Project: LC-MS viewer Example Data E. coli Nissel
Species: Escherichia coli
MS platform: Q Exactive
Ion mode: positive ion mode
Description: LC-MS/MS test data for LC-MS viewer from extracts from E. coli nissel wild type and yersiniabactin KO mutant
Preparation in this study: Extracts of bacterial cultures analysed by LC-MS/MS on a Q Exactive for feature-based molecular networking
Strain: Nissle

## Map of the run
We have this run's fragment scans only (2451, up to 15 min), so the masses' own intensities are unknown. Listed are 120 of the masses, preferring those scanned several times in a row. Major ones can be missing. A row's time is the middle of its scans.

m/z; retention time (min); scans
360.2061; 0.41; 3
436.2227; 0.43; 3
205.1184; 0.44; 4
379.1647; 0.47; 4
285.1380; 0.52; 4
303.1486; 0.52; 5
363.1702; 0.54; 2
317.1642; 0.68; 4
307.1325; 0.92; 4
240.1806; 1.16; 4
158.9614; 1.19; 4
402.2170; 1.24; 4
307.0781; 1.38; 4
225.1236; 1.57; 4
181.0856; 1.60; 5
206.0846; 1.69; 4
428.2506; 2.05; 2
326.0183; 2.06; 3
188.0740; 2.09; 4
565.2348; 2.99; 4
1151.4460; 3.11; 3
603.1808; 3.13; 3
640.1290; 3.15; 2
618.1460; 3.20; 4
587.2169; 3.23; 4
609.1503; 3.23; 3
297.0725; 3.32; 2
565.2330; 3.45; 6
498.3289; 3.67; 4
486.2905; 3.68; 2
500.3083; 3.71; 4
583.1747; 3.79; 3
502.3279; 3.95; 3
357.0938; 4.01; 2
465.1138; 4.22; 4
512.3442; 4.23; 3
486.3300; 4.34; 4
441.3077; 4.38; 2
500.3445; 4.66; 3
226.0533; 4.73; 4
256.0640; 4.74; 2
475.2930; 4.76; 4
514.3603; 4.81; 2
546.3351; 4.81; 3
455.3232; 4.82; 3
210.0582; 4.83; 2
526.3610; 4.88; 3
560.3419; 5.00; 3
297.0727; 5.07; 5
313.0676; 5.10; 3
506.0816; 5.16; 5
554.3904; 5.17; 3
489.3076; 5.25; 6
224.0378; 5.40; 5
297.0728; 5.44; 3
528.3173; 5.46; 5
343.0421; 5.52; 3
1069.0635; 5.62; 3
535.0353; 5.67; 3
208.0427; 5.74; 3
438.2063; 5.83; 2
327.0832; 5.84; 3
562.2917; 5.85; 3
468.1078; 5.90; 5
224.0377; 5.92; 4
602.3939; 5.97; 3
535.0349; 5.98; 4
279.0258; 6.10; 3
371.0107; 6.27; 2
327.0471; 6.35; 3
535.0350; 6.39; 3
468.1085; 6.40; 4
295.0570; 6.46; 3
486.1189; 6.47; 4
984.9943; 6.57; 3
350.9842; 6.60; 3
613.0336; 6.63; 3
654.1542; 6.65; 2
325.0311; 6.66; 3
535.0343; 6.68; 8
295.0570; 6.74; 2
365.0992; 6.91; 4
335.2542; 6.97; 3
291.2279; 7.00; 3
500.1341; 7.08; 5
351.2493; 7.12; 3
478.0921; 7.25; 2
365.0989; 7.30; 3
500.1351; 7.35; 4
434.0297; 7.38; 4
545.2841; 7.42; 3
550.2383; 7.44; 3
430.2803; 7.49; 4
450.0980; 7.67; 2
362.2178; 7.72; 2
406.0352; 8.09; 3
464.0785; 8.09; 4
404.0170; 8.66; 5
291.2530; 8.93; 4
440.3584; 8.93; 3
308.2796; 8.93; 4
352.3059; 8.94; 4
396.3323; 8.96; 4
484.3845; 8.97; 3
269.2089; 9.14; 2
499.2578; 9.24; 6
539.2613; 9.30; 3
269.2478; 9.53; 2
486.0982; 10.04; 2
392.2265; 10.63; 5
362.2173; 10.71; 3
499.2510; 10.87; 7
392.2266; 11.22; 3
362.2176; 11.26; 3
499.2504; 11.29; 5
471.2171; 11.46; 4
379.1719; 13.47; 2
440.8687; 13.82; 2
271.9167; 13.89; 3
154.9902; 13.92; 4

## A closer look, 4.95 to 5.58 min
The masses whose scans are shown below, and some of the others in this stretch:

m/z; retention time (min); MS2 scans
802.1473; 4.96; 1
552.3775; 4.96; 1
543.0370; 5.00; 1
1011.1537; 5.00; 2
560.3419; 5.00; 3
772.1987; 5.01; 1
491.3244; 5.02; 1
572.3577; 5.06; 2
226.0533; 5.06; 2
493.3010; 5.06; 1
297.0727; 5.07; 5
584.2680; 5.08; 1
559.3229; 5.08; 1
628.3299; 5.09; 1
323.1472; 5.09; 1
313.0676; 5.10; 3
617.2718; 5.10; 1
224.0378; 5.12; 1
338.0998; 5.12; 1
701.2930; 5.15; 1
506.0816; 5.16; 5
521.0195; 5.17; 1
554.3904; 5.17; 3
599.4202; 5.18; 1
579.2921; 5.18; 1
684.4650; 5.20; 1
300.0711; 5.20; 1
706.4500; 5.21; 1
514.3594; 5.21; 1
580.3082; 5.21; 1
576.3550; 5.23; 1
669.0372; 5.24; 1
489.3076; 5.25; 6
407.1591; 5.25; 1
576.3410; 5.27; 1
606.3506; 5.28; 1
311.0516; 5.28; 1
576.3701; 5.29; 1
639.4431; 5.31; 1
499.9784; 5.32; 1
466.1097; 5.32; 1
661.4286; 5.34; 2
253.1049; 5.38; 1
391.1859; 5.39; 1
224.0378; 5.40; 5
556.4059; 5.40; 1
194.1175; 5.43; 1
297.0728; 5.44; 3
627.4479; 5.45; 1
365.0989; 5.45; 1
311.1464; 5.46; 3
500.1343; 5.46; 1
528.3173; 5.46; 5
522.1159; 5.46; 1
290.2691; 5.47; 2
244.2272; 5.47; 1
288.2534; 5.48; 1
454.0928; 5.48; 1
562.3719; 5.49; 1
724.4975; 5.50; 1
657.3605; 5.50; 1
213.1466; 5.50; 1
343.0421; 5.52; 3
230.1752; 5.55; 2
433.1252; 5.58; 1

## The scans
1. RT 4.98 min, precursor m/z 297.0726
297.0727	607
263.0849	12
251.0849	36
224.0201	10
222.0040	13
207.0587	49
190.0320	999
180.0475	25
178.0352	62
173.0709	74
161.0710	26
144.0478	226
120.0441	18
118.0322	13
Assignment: [M+H]+ of C13H16N2O2S2, probably OCC1CSC(C2CSC(c3ccccc3O)=N2)N1. Likely class: Phenols.
Peak assignments: 144.0478 C6H10NOS+ (loss of C7H7NOS) | 173.0709 C10H9N2O+ (loss of C3H8OS2) | 178.0352 C6H12NOS2+ (loss of C7H5NO) | 190.0320 C10H8NOS+ (loss of C3H9NOS) | 207.0587 C10H11N2OS+ (loss of C3H6OS) | 297.0727 precursor
Structure candidates for C13H16N2O2S2 [M+H]+, most likely first: OCC1CSC(C2CSC(c3ccccc3O)=N2)N1 (78%) | other (22%)

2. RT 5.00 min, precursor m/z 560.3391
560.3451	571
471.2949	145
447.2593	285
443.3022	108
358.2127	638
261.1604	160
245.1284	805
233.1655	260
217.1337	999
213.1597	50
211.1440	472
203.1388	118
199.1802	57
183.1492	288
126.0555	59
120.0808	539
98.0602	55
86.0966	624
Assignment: Small ions: 126.0555 C6H8NO2+, 120.0808 C8H10N+, 98.0602 C5H8NO+, 86.0966 C5H12N+. Possible markers: 120.0808 (phenylalanine immonium), 86.0966 (leucine or isoleucine immonium).

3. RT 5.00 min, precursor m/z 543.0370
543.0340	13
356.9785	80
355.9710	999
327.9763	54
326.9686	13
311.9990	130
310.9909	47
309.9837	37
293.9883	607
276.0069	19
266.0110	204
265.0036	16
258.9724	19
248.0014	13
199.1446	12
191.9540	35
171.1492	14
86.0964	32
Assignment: Likely inorganic or metal-containing ion.

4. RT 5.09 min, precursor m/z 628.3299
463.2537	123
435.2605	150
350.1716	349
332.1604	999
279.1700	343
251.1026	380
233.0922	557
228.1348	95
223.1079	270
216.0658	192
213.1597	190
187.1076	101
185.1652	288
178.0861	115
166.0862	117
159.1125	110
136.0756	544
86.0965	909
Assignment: Tentative composition C30H47N5NaO8+. Another ion of the same compound would help confirm this.
Peak assignments: 86.0965 C5H12N+ | 136.0756 C8H10NO+ | 159.1125 C7H15N2O2+ | 166.0862 C9H12NO2+ | 178.0861 C10H12NO2+ | 185.1652 C10H21N2O+ | 187.1076 C8H15N2O3+ | 213.1597 C11H21N2O2+ | 216.0658 C12H10NO3+ | 223.1079 C11H15N2O3+ | 233.0922 C12H13N2O3+ | 251.1026 C12H15N2O4+ | 279.1700 C15H23N2O3+

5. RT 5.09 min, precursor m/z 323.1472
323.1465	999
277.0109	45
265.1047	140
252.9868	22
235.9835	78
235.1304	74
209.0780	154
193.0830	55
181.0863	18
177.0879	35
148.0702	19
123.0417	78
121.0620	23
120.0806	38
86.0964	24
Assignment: Small ions: 120.0806 C8H10N+, 86.0964 C5H12N+. Possible markers: 120.0806 (phenylalanine immonium), 86.0964 (leucine or isoleucine immonium).

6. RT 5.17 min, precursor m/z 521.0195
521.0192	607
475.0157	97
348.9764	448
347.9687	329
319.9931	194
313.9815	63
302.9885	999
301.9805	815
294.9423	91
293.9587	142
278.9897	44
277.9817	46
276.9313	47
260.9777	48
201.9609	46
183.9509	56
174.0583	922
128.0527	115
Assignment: Formula candidates: C13H17N2O18S+, score 0.21.

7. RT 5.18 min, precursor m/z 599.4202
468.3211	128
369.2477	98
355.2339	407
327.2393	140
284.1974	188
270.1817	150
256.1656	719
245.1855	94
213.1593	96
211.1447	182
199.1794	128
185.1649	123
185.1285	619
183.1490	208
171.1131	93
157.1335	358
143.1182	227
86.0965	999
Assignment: Small ions: 143.1182 C7H15N2O+, 86.0965 C5H12N+. Possible markers: 86.0965 (leucine or isoleucine immonium).

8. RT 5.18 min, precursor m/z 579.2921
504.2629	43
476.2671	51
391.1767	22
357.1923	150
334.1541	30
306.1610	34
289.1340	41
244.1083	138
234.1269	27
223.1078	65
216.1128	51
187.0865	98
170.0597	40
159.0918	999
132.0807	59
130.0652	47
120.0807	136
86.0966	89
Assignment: Ion C30H39N6O6+, likely [M+H]+ of C30H38N6O6; structure open. Likely class: Polypeptides.
Peak assignments: 86.0966 C5H12N+ | 120.0807 C8H10N+ | 130.0652 C9H8N+ | 132.0807 C9H10N+ | 159.0918 C10H11N2+ | 187.0865 C11H11N2O+ | 216.1128 C12H14N3O+ | 223.1078 C11H15N2O3+ | 244.1083 C13H14N3O2+ | 289.1340 C19H17N2O+ | 357.1923 C19H25N4O3+ | 476.2671 C27H34N5O3+ (loss of C3H5NO3) | 504.2629 C28H34N5O4+ (loss of C2H5NO2)

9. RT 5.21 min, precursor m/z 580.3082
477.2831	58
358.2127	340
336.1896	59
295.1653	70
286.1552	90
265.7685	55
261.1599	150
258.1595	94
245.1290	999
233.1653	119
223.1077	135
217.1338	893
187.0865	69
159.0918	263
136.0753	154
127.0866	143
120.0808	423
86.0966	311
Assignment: Small ions: 159.0918 C10H11N2+, 120.0808 C8H10N+, 86.0966 C5H12N+. Possible markers: 159.0918 (tryptophan immonium), 120.0808 (phenylalanine immonium), 86.0966 (leucine or isoleucine immonium).

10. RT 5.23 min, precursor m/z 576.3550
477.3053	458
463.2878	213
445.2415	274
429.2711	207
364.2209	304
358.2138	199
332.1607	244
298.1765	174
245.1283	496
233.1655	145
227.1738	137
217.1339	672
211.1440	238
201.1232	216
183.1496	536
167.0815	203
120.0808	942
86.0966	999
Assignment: Small ions: 120.0808 C8H10N+, 86.0966 C5H12N+. Possible markers: 120.0808 (phenylalanine immonium), 86.0966 (leucine or isoleucine immonium).

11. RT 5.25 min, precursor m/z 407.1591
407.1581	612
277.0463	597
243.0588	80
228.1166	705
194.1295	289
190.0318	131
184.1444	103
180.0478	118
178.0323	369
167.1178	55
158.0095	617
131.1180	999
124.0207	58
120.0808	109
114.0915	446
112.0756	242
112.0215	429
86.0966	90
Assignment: Small ions: 131.1180 C6H15N2O+, 120.0808 C8H10N+, 114.0915 C6H12NO+, 86.0966 C5H12N+.

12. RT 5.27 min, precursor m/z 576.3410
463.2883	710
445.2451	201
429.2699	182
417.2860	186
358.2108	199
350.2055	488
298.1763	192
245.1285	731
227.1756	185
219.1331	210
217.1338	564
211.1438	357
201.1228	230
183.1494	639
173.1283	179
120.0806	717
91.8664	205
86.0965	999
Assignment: Tentative composition C29H46N5O7+. This scan alone may not settle the call.
Peak assignments: 86.0965 C5H12N+ | 120.0806 C8H10N+ | 173.1283 C8H17N2O2+ | 183.1494 C10H19N2O+ | 201.1228 C9H17N2O3+ | 211.1438 C11H19N2O2+ | 217.1338 C13H17N2O+ | 219.1331 C9H19N2O4+ | 227.1756 C12H23N2O2+ | 245.1285 C14H17N2O2+ | 298.1763 C14H24N3O4+ | 358.2108 C20H28N3O3+ | 429.2699 C20H37N4O6+ (loss of C9H9NO) | 445.2451 C23H33N4O5+ (loss of C6H13NO2)

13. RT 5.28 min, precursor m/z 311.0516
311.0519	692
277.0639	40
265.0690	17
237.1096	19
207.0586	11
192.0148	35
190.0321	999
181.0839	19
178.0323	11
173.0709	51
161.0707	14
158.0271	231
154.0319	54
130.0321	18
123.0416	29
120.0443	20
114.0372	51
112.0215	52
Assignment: [M+H]+ of C13H14N2O3S2, probably O=C(O)C1CSC(C2CSC(c3ccccc3O)=N2)N1. Likely class: Carboxylic acids and derivatives.
Peak assignments: 112.0215 C5H6NS+ (loss of C8H9NO3S) | 114.0372 C5H8NS+ (loss of C8H7NO3S) | 154.0319 C7H8NOS+ (loss of C6H7NO2S) | 158.0271 C6H8NO2S+ (loss of C7H7NOS) | 173.0709 C10H9N2O+ (loss of C3H6O2S2) | 190.0321 C10H8NOS+ (loss of C3H7NO2S) | 277.0639 C13H13N2O3S+ (loss of H2S) | 311.0519 precursor
Structure candidates for C13H14N2O3S2 [M+H]+, most likely first: O=C(O)C1CSC(C2CSC(c3ccccc3O)=N2)N1 (76%) | other (24%)

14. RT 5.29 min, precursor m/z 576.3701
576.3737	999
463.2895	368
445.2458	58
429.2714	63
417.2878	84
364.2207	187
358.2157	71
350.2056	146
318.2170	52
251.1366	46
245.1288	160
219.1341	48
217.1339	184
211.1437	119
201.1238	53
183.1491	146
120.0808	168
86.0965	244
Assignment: Ion C28H51N5NaO6+, likely [M+Na]+ of C28H51N5O6; structure open. Another ion of the same compound would help confirm this.
Peak assignments: 86.0965 C5H12N+ | 120.0808 C8H10N+ | 183.1491 C10H19N2O+ | 201.1238 C9H17N2O3+ | 211.1437 C11H19N2O2+ | 217.1339 C13H17N2O+ | 219.1341 C9H19N2O4+ | 251.1366 C11H20N2NaO3+ | 445.2458 C23H36NNaO6+• | 576.3737 precursor

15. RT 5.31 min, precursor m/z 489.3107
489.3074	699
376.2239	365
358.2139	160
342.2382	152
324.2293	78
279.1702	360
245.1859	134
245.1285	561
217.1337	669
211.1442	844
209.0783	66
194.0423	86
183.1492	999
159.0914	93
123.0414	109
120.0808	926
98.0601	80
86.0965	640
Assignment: Ion C26H41N4O5+, likely [M+H]+ of C26H40N4O5; structure open. Likely class: Polypeptides.
Peak assignments: 86.0965 C5H12N+ | 98.0601 C5H8NO+ | 120.0808 C8H10N+ | 159.0914 C10H11N2+ | 183.1492 C10H19N2O+ | 211.1442 C11H19N2O2+ | 217.1337 C13H17N2O+ | 245.1285 C14H17N2O2+ | 245.1859 C12H25N2O3+ | 279.1702 C15H23N2O3+ | 324.2293 C17H30N3O3+ (loss of C9H11NO2) | 342.2382 C17H32N3O4+ (loss of C9H9NO) | 376.2239 C20H30N3O4+ (loss of C6H11NO) | 489.3074 precursor

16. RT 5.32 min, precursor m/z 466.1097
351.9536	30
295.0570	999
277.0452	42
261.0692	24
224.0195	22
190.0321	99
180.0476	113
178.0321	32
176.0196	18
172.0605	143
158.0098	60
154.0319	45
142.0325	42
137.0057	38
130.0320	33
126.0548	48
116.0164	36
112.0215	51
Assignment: Formula candidates: C20H24N3O6S2+, score 0.21.

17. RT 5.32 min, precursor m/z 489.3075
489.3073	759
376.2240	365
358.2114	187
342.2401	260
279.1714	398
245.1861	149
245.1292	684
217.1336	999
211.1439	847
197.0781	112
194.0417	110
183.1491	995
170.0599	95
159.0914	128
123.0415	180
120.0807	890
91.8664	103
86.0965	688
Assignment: Ion C26H41N4O5+, likely [M+H]+ of C26H40N4O5; structure open. Likely class: Polypeptides.
Peak assignments: 86.0965 C5H12N+ | 120.0807 C8H10N+ | 159.0914 C10H11N2+ | 170.0599 C11H8NO+ | 183.1491 C10H19N2O+ | 211.1439 C11H19N2O2+ | 217.1336 C13H17N2O+ | 245.1292 C14H17N2O2+ | 245.1861 C12H25N2O3+ | 279.1714 C15H23N2O3+ | 358.2114 C20H28N3O3+ (loss of C6H13NO2) | 376.2240 C20H30N3O4+ (loss of C6H11NO) | 489.3073 precursor

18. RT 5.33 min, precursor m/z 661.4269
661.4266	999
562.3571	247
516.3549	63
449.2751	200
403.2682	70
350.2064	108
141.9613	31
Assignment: Ion C32H58N6NaO7+, likely [M+Na]+ of C32H58N6O7; structure open. Likely class: Polypeptides. Another ion of the same compound would help confirm this.

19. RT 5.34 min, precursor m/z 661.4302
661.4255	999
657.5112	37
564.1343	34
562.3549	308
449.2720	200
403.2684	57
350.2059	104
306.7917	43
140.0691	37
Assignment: Ion C32H58N6NaO7+, likely [M+Na]+ of C32H58N6O7; structure open. Likely class: Polypeptides. Another ion of the same compound would help confirm this.
Peak assignments: 562.3549 C27H49N5NaO6+ (loss of C5H9NO) | 661.4255 precursor

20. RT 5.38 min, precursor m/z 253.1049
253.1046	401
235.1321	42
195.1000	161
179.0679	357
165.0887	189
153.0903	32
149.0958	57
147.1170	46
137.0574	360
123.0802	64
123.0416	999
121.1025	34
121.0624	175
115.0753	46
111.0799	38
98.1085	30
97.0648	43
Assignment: Ion C11H18NaO5+, likely [M+Na]+ of C11H18O5; structure open.
Peak assignments: 97.0648 C6H9O+ (loss of C5H9NaO4) | 115.0753 C6H11O2+ (loss of C5H7NaO3) | 121.0624 C6H10NaO+ (loss of C5H8O4) | 123.0416 C5H8NaO2+ (loss of C6H10O3) | 123.0802 C8H11O+ (loss of C3H7NaO4) | 137.0574 C6H10NaO2+ (loss of C5H8O3) | 149.0958 C10H13O+ | 165.0887 C8H14NaO2+ (loss of C3H4O3) | 179.0679 C8H12NaO3+ (loss of C3H6O2) | 195.1000 C9H16NaO3+ (loss of C2H2O2) | 253.1046 precursor

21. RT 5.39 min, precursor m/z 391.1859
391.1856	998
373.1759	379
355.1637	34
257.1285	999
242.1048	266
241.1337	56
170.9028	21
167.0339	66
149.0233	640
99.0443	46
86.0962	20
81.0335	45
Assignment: Ion C20H27N2O6+, likely [M+H]+ of C20H26N2O6; structure open.
Peak assignments: 81.0335 C5H5O+ | 99.0443 C5H7O2+ | 149.0233 C8H5O3+ | 167.0339 C8H7O4+ | 241.1337 C15H17N2O+ (loss of C5H10O5) | 242.1048 C14H14N2O2+• | 257.1285 C15H17N2O2+ (loss of C5H10O4) | 373.1759 C20H25N2O5+ (loss of H2O) | 391.1856 precursor

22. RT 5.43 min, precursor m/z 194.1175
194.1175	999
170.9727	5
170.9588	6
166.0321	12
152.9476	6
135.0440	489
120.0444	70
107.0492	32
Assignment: Composition C11H16NO2+; not identified further.
Peak assignments: 107.0492 C7H7O+ (loss of C4H9NO) | 120.0444 C7H6NO+ (loss of C4H10O) | 135.0440 C8H7O2+ (loss of C3H9N) | 194.1175 precursor
Structure candidates for C11H16NO2 [M]+, most likely first: (4-carboxyphenyl)methyl-trimethylazanium, C[N+](C)(C)Cc1ccc(C(=O)O)cc1 (15%) | C[N+](C)(C)CC(=O)c1ccc(O)cc1 (in silico) (7%) | other (78%)

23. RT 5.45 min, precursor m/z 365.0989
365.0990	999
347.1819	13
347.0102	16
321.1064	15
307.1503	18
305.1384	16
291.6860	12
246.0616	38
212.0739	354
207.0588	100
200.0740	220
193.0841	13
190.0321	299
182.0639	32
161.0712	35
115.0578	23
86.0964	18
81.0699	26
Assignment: Ion C17H21N2O3S2+, likely [M+H]+ of C17H20N2O3S2; structure open.
Peak assignments: 81.0699 C6H9+ | 86.0964 C5H12N+ | 115.0578 C6H11S+ | 161.0712 C9H9N2O+ | 182.0639 C9H12NOS+ (loss of C8H9NO2S) | 190.0321 C10H8NOS+ (loss of C7H13NO2S) | 200.0740 C9H14NO2S+ (loss of C8H7NOS) | 207.0588 C10H11N2OS+ (loss of C7H10O2S) | 212.0739 C10H14NO2S+ (loss of C7H7NOS) | 246.0616 C10H16NO2S2+ (loss of C7H5NO) | 365.0990 precursor

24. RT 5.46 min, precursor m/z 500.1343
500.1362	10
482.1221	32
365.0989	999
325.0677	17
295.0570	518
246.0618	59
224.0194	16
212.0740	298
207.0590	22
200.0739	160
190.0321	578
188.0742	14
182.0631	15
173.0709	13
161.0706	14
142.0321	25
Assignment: Ion C21H30N3O5S3+, likely [M+H]+ of C21H29N3O5S3; structure open.
Peak assignments: 190.0321 C10H8NOS+ | 200.0739 C9H14NO2S+ | 212.0740 C10H14NO2S+ | 246.0618 C10H16NO2S2+ | 295.0570 C13H15N2O2S2+ | 365.0989 C17H21N2O3S2+ (loss of C4H9NO2S) | 500.1362 precursor

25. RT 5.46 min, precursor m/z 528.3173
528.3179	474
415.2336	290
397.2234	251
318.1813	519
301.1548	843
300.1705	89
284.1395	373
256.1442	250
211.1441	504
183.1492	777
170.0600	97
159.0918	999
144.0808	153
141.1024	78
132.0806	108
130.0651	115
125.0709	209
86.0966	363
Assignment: Ion C28H42N5O5+, likely [M+H]+ of C28H41N5O5; structure open.
Peak assignments: 86.0966 C5H12N+ | 125.0709 C6H9N2O+ | 130.0651 C9H8N+ | 132.0806 C9H10N+ | 141.1024 C7H13N2O+ | 144.0808 C10H10N+ | 159.0918 C10H11N2+ | 170.0600 C11H8NO+ | 183.1492 C10H19N2O+ | 211.1441 C11H19N2O2+ | 256.1442 C15H18N3O+ | 284.1395 C16H18N3O2+ | 300.1705 C17H22N3O2+ | 301.1548 C17H21N2O3+ | 318.1813 C17H24N3O3+ | 397.2234 C22H29N4O3+ (loss of C6H13NO2) | 415.2336 C22H31N4O4+ (loss of C6H11NO) | 528.3179 precursor

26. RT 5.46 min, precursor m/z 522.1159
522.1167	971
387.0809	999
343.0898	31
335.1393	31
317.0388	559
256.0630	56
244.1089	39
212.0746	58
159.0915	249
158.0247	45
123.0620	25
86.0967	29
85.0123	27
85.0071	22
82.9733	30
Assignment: Comes out with scan 24, and the two masses fit one molecule, C21H29N3O5S3, as [M+H]+ there and [M+Na]+ here. The ion is then C21H29N3NaO5S3+.
Peak assignments: 158.0247 C4H9NNaO2S+ | 159.0915 C10H11N2+ | 212.0746 C10H14NO2S+ | 256.0630 C11H14NO4S+ | 317.0388 C13H14N2NaO2S2+ | 387.0809 C17H20N2NaO3S2+ (loss of C4H9NO2S) | 522.1167 precursor

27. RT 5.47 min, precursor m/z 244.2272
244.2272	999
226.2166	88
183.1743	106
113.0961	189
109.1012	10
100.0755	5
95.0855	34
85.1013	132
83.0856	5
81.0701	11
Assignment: Ion C14H30NO2+, likely [M+H]+ of C14H29NO2; structure open.
Peak assignments: 81.0701 C6H9+ | 85.1013 C6H13+ (loss of C8H17NO2) | 95.0855 C7H11+ | 109.1012 C8H13+ | 113.0961 C7H13O+ (loss of C7H17NO) | 183.1743 C12H23O+ (loss of C2H7NO) | 226.2166 C14H28NO+ (loss of H2O) | 244.2272 precursor
Structure candidates for C14H29NO2 [M+H]+, most likely first: CCCCCCC(=O)CCCCCNCCO (in silico) (12%) | other (88%)

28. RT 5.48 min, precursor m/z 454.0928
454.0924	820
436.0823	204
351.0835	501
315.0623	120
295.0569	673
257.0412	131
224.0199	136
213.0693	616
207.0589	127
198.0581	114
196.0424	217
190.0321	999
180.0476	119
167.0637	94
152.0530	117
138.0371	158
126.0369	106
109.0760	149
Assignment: Tentatively Piscibactin, CC1(C(=O)O)CSC(CC(O)C2CSC(C3CSC(c4ccccc4O)=N3)N2)=N1 or a related isomer (C19H23N3O4S3, [M+H]+). Likely class: Carboxylic acids and derivatives.
Peak assignments: 109.0760 C6H9N2+ | 126.0369 C6H8NS+ | 138.0371 C7H8NS+ | 152.0530 C8H10NS+ | 167.0637 C8H11N2S+ | 180.0476 C9H10NOS+ | 190.0321 C10H8NOS+ | 196.0424 C9H10NO2S+ | 198.0581 C9H12NO2S+ | 207.0589 C10H11N2OS+ | 224.0199 C10H10NOS2+ | 295.0569 C13H15N2O2S2+ (loss of C6H9NO2S) | 315.0623 C16H15N2OS2+ (loss of C3H9NO3S) | 351.0835 C16H19N2O3S2+ (loss of C3H5NOS) | 436.0823 C19H22N3O3S3+ (loss of H2O) | 454.0924 precursor
Structure candidates for C19H23N3O4S3 [M+H]+, most likely first: Piscibactin, CC1(C(=O)O)CSC(CC(O)C2CSC(C3CSC(c4ccccc4O)=N3)N2)=N1 (29%) | other (71%)

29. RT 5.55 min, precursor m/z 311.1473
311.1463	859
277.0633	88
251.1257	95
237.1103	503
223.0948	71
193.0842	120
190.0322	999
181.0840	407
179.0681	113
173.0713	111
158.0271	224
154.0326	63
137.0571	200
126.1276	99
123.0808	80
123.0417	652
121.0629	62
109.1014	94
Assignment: Tentative composition C14H24NaO6+.
Peak assignments: 109.1014 C8H13+ | 121.0629 C6H10NaO+ (loss of C8H14O5) | 123.0417 C5H8NaO2+ (loss of C9H16O4) | 123.0808 C8H11O+ (loss of C6H13NaO5) | 137.0571 C6H10NaO2+ (loss of C8H14O4) | 179.0681 C8H12NaO3+ (loss of C6H12O3) | 181.0840 C8H14NaO3+ (loss of C6H10O3) | 193.0842 C9H14NaO3+ (loss of C5H10O3) | 223.0948 C10H16NaO4+ (loss of C4H8O2) | 237.1103 C11H18NaO4+ (loss of C3H6O2) | 251.1257 C12H20NaO4+ (loss of C2H4O2) | 311.1463 precursor

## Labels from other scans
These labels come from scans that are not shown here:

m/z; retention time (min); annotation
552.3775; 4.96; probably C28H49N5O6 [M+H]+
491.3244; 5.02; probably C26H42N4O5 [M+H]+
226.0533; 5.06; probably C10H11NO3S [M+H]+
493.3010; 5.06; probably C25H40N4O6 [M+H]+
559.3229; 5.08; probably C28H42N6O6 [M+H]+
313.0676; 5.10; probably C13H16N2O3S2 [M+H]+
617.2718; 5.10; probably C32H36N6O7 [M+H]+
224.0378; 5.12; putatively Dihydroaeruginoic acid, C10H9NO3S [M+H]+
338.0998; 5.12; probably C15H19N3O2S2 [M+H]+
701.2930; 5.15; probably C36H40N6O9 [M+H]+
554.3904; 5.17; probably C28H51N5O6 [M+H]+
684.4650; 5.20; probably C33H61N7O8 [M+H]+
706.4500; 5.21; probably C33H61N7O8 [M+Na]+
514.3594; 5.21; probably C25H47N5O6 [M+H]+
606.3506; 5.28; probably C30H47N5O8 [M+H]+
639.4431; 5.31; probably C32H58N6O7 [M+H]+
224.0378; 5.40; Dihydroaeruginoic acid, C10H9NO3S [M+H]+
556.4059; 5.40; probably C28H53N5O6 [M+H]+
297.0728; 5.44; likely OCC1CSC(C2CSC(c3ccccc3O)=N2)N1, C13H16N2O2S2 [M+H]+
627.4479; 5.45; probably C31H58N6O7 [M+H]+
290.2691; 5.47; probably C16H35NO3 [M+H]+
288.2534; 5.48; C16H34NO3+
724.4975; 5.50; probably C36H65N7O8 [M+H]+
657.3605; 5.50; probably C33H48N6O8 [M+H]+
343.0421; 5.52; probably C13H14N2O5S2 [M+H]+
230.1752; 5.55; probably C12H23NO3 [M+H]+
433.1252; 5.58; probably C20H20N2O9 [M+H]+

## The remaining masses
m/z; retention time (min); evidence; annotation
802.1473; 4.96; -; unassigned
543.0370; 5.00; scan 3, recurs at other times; probably an inorganic or metal-containing ion (perhaps background, or a peak's tail)
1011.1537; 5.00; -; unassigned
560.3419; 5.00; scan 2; unassigned
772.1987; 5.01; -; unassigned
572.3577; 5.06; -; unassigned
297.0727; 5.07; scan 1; likely OCC1CSC(C2CSC(c3ccccc3O)=N2)N1, C13H16N2O2S2 [M+H]+
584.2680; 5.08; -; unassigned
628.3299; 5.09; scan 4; tentatively C30H47N5NaO8+
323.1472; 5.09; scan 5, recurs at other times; unassigned (perhaps background, or a peak's tail)
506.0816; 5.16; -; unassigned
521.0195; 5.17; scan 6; unassigned
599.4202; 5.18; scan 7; unassigned
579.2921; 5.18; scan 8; probably C30H38N6O6 [M+H]+
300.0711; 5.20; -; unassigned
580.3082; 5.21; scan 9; unassigned
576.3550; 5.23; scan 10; unassigned
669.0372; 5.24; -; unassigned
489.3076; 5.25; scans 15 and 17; probably C26H40N4O5 [M+H]+
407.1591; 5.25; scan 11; unassigned
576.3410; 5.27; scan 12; tentatively C29H46N5O7+
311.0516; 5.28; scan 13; likely O=C(O)C1CSC(C2CSC(c3ccccc3O)=N2)N1, C13H14N2O3S2 [M+H]+
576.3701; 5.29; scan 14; probably C28H51N5O6 [M+Na]+
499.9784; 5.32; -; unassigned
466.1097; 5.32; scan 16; unassigned
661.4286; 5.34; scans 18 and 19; probably C32H58N6O7 [M+Na]+
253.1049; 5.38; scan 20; probably C11H18O5 [M+Na]+
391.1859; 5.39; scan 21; probably C20H26N2O6 [M+H]+
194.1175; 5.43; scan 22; C11H16NO2+
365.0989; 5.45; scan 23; probably C17H20N2O3S2 [M+H]+
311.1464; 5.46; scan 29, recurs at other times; tentatively C14H24NaO6+ (perhaps background, or a peak's tail)
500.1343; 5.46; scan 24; probably C21H29N3O5S3 [M+H]+
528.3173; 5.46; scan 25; probably C28H41N5O5 [M+H]+
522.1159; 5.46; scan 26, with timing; probably [M+Na]+ of the molecule that gives 500.1343 (C21H29N3O5S3)
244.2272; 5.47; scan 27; probably C14H29NO2 [M+H]+
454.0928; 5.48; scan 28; tentatively Piscibactin or an isomer, C19H23N3O4S3 [M+H]+
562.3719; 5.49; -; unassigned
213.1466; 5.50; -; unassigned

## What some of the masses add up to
- At 5.46 min, 2 masses probably come from one molecule, C21H29N3O5S3: 500.1343 [M+H]+ and 522.1159 [M+Na]+.